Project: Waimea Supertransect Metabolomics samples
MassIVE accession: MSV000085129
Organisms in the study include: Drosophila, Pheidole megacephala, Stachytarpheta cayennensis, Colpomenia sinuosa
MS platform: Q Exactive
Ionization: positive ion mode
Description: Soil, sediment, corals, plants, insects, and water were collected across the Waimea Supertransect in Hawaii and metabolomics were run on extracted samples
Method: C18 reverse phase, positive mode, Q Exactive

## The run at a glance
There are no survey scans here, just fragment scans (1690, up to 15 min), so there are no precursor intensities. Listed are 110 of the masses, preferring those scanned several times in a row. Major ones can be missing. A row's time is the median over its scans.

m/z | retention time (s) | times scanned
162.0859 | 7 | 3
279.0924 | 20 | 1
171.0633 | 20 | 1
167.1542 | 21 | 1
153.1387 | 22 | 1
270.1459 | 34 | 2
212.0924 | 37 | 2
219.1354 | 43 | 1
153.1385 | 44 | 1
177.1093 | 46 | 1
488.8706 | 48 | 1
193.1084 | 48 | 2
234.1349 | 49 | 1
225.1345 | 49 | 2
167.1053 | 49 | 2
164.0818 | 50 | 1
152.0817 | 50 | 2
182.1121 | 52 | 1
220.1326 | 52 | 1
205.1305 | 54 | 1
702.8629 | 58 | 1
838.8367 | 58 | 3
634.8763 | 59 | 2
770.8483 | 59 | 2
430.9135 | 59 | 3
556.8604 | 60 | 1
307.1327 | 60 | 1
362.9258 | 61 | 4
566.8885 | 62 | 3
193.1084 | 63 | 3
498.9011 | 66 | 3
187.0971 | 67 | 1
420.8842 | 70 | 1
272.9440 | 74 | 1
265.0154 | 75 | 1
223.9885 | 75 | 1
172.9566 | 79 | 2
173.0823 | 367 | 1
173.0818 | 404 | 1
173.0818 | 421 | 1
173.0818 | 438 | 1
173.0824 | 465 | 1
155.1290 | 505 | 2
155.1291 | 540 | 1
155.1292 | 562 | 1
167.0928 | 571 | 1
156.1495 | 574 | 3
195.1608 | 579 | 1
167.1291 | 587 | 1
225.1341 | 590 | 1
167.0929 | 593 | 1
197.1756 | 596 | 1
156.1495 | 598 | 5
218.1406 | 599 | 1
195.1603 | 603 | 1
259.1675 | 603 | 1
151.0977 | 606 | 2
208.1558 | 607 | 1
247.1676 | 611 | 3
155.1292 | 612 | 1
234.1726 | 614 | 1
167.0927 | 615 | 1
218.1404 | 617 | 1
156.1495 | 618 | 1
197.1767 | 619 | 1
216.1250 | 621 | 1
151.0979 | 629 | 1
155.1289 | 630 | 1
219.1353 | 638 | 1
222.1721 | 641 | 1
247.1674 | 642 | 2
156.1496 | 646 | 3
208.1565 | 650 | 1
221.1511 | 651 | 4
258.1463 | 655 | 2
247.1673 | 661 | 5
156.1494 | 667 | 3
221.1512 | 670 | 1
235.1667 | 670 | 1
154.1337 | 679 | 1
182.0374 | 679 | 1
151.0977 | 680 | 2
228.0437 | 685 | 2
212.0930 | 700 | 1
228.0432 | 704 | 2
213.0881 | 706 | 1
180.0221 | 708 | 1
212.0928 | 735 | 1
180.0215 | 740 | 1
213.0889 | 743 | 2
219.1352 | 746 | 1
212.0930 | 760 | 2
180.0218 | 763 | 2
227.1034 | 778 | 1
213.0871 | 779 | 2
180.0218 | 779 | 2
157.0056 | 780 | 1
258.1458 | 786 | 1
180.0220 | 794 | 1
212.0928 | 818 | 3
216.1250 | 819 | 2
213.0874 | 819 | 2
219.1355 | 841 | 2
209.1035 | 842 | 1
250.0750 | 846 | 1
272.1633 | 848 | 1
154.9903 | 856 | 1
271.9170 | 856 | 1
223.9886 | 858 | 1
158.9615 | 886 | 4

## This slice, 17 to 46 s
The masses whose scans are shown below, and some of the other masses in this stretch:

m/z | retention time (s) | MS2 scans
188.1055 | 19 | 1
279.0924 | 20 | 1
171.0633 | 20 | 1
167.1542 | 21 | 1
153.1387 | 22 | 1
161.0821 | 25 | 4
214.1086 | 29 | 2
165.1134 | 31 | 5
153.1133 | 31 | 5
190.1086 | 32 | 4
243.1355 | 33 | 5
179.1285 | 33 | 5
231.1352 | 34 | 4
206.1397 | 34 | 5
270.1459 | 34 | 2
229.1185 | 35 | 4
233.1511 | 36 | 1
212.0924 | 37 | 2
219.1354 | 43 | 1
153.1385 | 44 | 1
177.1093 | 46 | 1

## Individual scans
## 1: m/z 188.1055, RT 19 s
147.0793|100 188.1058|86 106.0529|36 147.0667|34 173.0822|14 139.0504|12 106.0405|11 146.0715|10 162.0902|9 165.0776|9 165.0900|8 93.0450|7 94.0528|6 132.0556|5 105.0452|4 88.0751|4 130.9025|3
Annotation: Fragments with one fitting formula: 173.0822 C9H9N4+, 147.0667 C7H7N4+, 146.0715 C8H8N3+, 132.0556 C7H6N3+.

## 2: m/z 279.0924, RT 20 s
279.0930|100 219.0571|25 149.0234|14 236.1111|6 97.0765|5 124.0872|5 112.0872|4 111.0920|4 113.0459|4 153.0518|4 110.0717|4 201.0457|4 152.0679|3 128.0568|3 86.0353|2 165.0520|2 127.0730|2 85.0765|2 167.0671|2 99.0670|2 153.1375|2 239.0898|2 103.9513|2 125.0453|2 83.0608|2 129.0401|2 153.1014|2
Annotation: Fragments with one fitting formula: 112.0872 C5H10N3+, 111.0920 C6H11N2+, 110.0717 C5H8N3+, 99.0670 C3H7N4+, 97.0765 C5H9N2+, 85.0765 C4H9N2+, 83.0608 C4H7N2+.

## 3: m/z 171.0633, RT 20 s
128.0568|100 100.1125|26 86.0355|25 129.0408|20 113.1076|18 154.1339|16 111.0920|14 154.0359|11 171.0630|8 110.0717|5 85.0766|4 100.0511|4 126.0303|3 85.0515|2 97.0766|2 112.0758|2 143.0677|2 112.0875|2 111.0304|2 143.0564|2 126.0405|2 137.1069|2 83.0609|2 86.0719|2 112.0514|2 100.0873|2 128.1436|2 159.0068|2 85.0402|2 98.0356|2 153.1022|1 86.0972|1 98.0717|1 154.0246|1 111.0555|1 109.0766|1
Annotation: Best ion formula, uncertain: C4H7N6O2+.
Chance of each structure for C4H6N6O2 [M+H]+: NC(=O)Nc1nc(N)nc(O)n1 (in silico) 0.11; other 0.89

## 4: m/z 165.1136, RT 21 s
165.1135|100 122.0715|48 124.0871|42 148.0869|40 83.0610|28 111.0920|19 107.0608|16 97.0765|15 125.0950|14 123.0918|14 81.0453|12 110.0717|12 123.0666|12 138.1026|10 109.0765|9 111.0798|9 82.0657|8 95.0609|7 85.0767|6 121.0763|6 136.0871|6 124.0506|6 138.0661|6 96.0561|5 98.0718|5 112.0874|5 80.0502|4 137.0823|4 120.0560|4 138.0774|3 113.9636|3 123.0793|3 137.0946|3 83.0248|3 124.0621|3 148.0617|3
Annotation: The ion at 83.0610 would be the monomer if this is a proton-bound dimer. Precursor loses NH3 to 148.0869, HCN to 138.1026, C3H6 to 123.0666. Fragments with one fitting formula: 148.0869 C8H10N3+, 138.1026 C7H12N3+, 123.0918 C7H11N2+, 123.0666 C5H7N4+, 121.0763 C7H9N2+, 112.0874 C5H10N3+, 111.0920 C6H11N2+, 110.0717 C5H8N3+, 109.0765 C6H9N2+, 107.0608 C6H7N2+, 98.0718 C4H8N3+, 97.0765 C5H9N2+, 96.0561 C4H6N3+, 95.0609 C5H7N2+, 85.0767 C4H9N2+, 83.0610 C4H7N2+, 82.0657 C5H8N+, 81.0453 C4H5N2+, 80.0502 C5H6N+. Often a marker: 110.0717 (histidine immonium); isomers are possible.

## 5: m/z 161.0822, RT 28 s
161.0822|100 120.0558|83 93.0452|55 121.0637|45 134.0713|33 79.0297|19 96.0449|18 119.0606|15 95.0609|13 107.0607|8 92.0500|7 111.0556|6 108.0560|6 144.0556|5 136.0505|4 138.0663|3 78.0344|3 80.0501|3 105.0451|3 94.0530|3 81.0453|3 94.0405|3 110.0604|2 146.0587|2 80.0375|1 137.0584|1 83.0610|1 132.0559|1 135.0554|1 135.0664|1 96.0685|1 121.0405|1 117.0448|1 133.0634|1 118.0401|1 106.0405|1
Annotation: Fragments with one fitting formula: 144.0556 C8H6N3+, 119.0606 C7H7N2+, 108.0560 C5H6N3+, 107.0607 C6H7N2+, 96.0449 C5H6NO+, 95.0609 C5H7N2+, 93.0452 C5H5N2+, 92.0500 C6H6N+, 79.0297 C4H3N2+.

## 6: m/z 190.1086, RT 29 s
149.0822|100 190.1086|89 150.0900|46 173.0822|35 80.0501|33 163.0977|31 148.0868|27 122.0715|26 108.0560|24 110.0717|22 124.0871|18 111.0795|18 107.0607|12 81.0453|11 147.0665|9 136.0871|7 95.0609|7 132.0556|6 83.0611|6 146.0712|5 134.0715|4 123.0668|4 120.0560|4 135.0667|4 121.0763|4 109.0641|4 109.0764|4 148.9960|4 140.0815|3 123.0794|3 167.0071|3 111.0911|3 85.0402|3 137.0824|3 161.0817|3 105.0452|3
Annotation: The ion is C8H16NO4+. A better scan would help confirm this.
Peak formulas, by exact mass: m/z 190.1086 precursor; m/z 173.0822 C8H13O4+ (loss of NH3); m/z 163.0977 C7H15O4+ (loss of HCN); m/z 149.0822 C6H13O4+ (loss of C2H3N); m/z 147.0665 C6H11O4+ (loss of C2H5N); m/z 80.0501 C5H6N+

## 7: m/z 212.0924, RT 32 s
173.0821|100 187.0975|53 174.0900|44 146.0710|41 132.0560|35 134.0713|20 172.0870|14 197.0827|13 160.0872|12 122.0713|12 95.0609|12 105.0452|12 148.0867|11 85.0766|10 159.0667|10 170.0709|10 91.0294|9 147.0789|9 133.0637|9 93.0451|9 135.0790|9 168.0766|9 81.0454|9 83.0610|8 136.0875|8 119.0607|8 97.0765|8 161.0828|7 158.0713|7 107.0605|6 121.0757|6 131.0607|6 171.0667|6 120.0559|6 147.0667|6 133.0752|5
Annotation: Fragments with one fitting formula: 171.0667 C9H7N4+, 161.0828 C8H9N4+, 160.0872 C9H10N3+, 159.0667 C8H7N4+, 158.0713 C9H8N3+, 147.0667 C7H7N4+, 132.0560 C7H6N3+, 131.0607 C8H7N2+, 119.0607 C7H7N2+, 107.0605 C6H7N2+, 105.0452 C6H5N2+, 95.0609 C5H7N2+, 93.0451 C5H5N2+, 91.0294 C5H3N2+, 83.0610 C4H7N2+, 81.0454 C4H5N2+.

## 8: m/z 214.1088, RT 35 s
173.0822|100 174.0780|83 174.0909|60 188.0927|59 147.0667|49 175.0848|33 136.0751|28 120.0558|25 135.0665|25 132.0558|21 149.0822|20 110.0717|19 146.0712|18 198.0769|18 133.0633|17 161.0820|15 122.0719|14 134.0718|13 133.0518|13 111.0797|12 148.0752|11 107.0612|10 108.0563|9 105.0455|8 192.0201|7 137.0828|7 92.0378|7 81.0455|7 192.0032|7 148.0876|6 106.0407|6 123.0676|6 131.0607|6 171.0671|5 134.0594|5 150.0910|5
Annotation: Fragments with one fitting formula: 174.0780 C8H8N5+, 173.0822 C9H9N4+, 171.0671 C9H7N4+, 148.0876 C8H10N3+, 147.0667 C7H7N4+, 135.0665 C6H7N4+, 132.0558 C7H6N3+, 131.0607 C8H7N2+, 108.0563 C5H6N3+, 107.0612 C6H7N2+, 106.0407 C5H4N3+, 105.0455 C6H5N2+.

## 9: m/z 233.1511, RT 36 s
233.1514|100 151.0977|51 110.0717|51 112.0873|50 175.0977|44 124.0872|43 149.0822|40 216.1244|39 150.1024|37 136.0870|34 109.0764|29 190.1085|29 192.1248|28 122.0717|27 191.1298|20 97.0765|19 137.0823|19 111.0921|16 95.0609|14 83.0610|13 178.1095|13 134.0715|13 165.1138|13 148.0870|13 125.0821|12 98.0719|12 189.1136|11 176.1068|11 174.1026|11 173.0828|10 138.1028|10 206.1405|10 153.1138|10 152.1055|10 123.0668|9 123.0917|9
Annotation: Best ion formula, uncertain: C10H21N2O4+. This ion alone may not settle the call.

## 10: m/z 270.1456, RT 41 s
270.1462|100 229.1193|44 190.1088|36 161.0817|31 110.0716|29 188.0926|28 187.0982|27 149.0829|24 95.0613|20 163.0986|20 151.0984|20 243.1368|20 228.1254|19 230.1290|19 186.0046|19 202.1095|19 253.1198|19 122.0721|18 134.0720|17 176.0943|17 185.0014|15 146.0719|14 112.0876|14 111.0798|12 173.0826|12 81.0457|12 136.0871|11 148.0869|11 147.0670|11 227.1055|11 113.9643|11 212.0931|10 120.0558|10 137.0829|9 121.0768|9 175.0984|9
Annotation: Fragments with one fitting formula: 173.0826 C9H9N4+, 163.0986 C8H11N4+, 161.0817 C7H13O4+, 151.0984 C7H11N4+, 149.0829 C7H9N4+, 148.0869 C8H10N3+, 147.0670 C7H7N4+, 121.0768 C7H9N2+, 112.0876 C5H10N3+, 110.0716 C5H8N3+. Often a marker: 110.0716 (histidine immonium); isomers are possible.

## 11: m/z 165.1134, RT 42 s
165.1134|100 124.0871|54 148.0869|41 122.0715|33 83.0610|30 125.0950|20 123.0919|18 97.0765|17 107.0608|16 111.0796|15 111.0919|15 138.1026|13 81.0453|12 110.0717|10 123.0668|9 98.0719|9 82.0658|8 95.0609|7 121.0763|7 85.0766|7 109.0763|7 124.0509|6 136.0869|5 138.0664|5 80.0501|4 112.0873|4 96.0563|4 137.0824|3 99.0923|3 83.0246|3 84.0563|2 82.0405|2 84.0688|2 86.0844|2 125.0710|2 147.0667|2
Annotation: The ion at 83.0610 would be the monomer if this is a proton-bound dimer. Precursor loses NH3 to 148.0869, HCN to 138.1026, C3H6 to 123.0668. Fragments with one fitting formula: 148.0869 C8H10N3+, 138.1026 C7H12N3+, 123.0919 C7H11N2+, 123.0668 C5H7N4+, 121.0763 C7H9N2+, 112.0873 C5H10N3+, 111.0919 C6H11N2+, 110.0717 C5H8N3+, 109.0763 C6H9N2+, 107.0608 C6H7N2+, 99.0923 C5H11N2+, 98.0719 C4H8N3+, 97.0765 C5H9N2+, 96.0563 C4H6N3+, 95.0609 C5H7N2+, 85.0766 C4H9N2+, 83.0610 C4H7N2+, 82.0658 C5H8N+, 81.0453 C4H5N2+, 80.0501 C5H6N+. Often a marker: 110.0717 (histidine immonium); isomers are possible.

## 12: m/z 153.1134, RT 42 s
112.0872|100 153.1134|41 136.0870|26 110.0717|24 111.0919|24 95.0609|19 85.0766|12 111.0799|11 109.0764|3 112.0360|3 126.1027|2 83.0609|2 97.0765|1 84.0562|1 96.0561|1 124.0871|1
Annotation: Best ion formula, uncertain: C7H13N4+.
Peak formulas, by exact mass: m/z 153.1134 precursor; m/z 112.0872 C5H10N3+ (loss of C2H3N); m/z 111.0919 C6H11N2+ (loss of CH2N2); m/z 110.0717 C5H8N3+ (loss of C2H5N); m/z 95.0609 C5H7N2+ (loss of C2H6N2); m/z 85.0766 C4H9N2+ (loss of C3H4N2)

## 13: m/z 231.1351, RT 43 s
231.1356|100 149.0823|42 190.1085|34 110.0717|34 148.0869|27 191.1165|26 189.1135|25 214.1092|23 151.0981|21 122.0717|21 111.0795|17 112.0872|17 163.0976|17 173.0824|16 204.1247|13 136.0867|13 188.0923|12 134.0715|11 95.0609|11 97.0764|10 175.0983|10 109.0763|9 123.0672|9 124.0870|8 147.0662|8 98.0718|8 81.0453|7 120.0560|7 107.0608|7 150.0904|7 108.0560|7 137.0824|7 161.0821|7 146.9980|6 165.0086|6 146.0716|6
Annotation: Best ion formula, uncertain: C10H19N2O4+. This ion alone may not settle the call.

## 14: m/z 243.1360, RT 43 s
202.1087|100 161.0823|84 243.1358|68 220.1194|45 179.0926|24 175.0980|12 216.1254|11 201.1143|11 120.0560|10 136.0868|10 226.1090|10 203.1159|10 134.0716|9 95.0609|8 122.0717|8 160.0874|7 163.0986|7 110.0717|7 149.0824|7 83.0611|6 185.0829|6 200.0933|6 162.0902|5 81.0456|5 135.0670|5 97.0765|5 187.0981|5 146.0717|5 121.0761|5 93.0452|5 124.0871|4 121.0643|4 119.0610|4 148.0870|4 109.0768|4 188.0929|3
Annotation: Best ion formula, uncertain: C12H15N6+. This ion alone may not settle the call.
Peak formulas, by exact mass: m/z 243.1358 precursor; m/z 226.1090 C12H12N5+ (loss of NH3); m/z 216.1254 C11H14N5+ (loss of HCN); m/z 202.1087 C10H12N5+ (loss of C2H3N); m/z 201.1143 C11H13N4+ (loss of CH2N2); m/z 200.0933 C10H10N5+ (loss of C2H5N); m/z 187.0981 C10H11N4+ (loss of C2H4N2); m/z 185.0829 C10H9N4+ (loss of C2H6N2); m/z 175.0980 C9H11N4+ (loss of C3H4N2); m/z 163.0986 C8H11N4+ (loss of C4H4N2); m/z 161.0823 C8H9N4+ (loss of C4H6N2); m/z 160.0874 C9H10N3+ (loss of C3H5N3); m/z 149.0824 C7H9N4+ (loss of C5H6N2); m/z 146.0717 C8H8N3+ (loss of C4H7N3); m/z 135.0670 C6H7N4+; m/z 121.0761 C7H9N2+; m/z 110.0717 C5H8N3+; m/z 97.0765 C5H9N2+; m/z 95.0609 C5H7N2+; m/z 93.0452 C5H5N2+; m/z 83.0611 C4H7N2+; m/z 81.0456 C4H5N2+

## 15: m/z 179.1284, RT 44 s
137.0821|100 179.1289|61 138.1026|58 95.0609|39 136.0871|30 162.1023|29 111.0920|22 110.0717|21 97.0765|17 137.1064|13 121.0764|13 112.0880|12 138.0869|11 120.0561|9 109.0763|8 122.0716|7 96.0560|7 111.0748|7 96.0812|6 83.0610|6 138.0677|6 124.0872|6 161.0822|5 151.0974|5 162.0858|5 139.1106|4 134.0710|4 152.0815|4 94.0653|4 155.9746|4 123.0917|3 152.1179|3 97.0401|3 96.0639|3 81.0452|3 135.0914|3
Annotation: Precursor loses NH3 to 162.1023. Fragments with one fitting formula: 138.1026 C7H12N3+, 121.0764 C7H9N2+, 111.0920 C6H11N2+, 110.0717 C5H8N3+, 109.0763 C6H9N2+, 97.0765 C5H9N2+, 96.0812 C6H10N+, 96.0560 C4H6N3+, 95.0609 C5H7N2+, 83.0610 C4H7N2+. Often a marker: 110.0717 (histidine immonium); isomers are possible.

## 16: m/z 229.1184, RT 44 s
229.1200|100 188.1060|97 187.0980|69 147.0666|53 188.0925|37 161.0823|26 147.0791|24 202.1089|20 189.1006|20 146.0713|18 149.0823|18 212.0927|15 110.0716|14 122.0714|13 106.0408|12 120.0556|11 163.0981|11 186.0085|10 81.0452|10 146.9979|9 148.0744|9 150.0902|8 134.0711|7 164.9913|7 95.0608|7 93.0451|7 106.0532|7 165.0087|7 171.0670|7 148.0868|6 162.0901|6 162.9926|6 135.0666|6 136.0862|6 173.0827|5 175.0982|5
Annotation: Fragments with one fitting formula: 173.0827 C9H9N4+, 171.0670 C9H7N4+, 163.0981 C8H11N4+, 161.0823 C8H9N4+, 149.0823 C7H9N4+, 147.0666 C7H7N4+, 146.0713 C8H8N3+, 135.0666 C6H7N4+, 110.0716 C5H8N3+, 106.0408 C5H4N3+, 95.0608 C5H7N2+, 93.0451 C5H5N2+, 81.0452 C4H5N2+.

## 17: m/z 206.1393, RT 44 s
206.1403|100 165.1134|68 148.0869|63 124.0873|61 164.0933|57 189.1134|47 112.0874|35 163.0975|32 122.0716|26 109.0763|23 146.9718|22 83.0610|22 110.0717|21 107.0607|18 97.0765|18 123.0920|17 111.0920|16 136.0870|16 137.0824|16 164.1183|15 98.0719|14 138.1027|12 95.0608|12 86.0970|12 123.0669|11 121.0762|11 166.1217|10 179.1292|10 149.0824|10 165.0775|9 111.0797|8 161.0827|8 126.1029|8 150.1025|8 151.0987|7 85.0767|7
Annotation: Fragments with one fitting formula: 164.1183 C9H14N3+, 164.0933 C7H10N5+, 163.0975 C7H15O4+, 161.0827 C8H9N4+, 151.0987 C7H11N4+, 149.0824 C7H9N4+, 148.0869 C8H10N3+, 138.1027 C7H12N3+, 126.1029 C6H12N3+, 123.0920 C7H11N2+, 123.0669 C5H7N4+, 121.0762 C7H9N2+, 112.0874 C5H10N3+, 111.0920 C6H11N2+, 110.0717 C5H8N3+, 109.0763 C6H9N2+, 107.0607 C6H7N2+, 98.0719 C4H8N3+, 97.0765 C5H9N2+, 95.0608 C5H7N2+, 86.0970 C5H12N+, 85.0767 C4H9N2+, 83.0610 C4H7N2+. Often a marker: 110.0717 (histidine immonium), 86.0970 (leucine or isoleucine immonium); isomers are possible.

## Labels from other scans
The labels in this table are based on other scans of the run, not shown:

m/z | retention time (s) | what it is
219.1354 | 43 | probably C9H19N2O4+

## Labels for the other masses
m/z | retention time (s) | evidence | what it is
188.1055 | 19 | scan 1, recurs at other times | unknown (perhaps background, or a peak's tail)
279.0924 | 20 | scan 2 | unknown
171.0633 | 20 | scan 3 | tentatively C4H7N6O2+
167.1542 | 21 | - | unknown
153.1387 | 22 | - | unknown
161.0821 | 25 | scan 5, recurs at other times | unknown (perhaps background, or a peak's tail)
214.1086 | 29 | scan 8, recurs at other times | unknown (perhaps background, or a peak's tail)
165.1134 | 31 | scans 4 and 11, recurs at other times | unknown (perhaps background, or a peak's tail)
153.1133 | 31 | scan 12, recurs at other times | tentatively C7H13N4+ (perhaps background, or a peak's tail)
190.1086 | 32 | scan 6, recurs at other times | probably C8H16NO4+ (perhaps background, or a peak's tail)
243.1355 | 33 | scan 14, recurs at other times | tentatively C12H15N6+ (perhaps background, or a peak's tail)
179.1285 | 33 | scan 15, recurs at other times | unknown (perhaps background, or a peak's tail)
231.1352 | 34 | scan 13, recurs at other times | tentatively C10H19N2O4+ (perhaps background, or a peak's tail)
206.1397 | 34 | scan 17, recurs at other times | unknown (perhaps background, or a peak's tail)
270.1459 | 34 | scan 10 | unknown
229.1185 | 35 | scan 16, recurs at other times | unknown (perhaps background, or a peak's tail)
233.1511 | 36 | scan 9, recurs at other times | tentatively C10H21N2O4+ (perhaps background, or a peak's tail)
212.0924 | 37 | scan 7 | unknown
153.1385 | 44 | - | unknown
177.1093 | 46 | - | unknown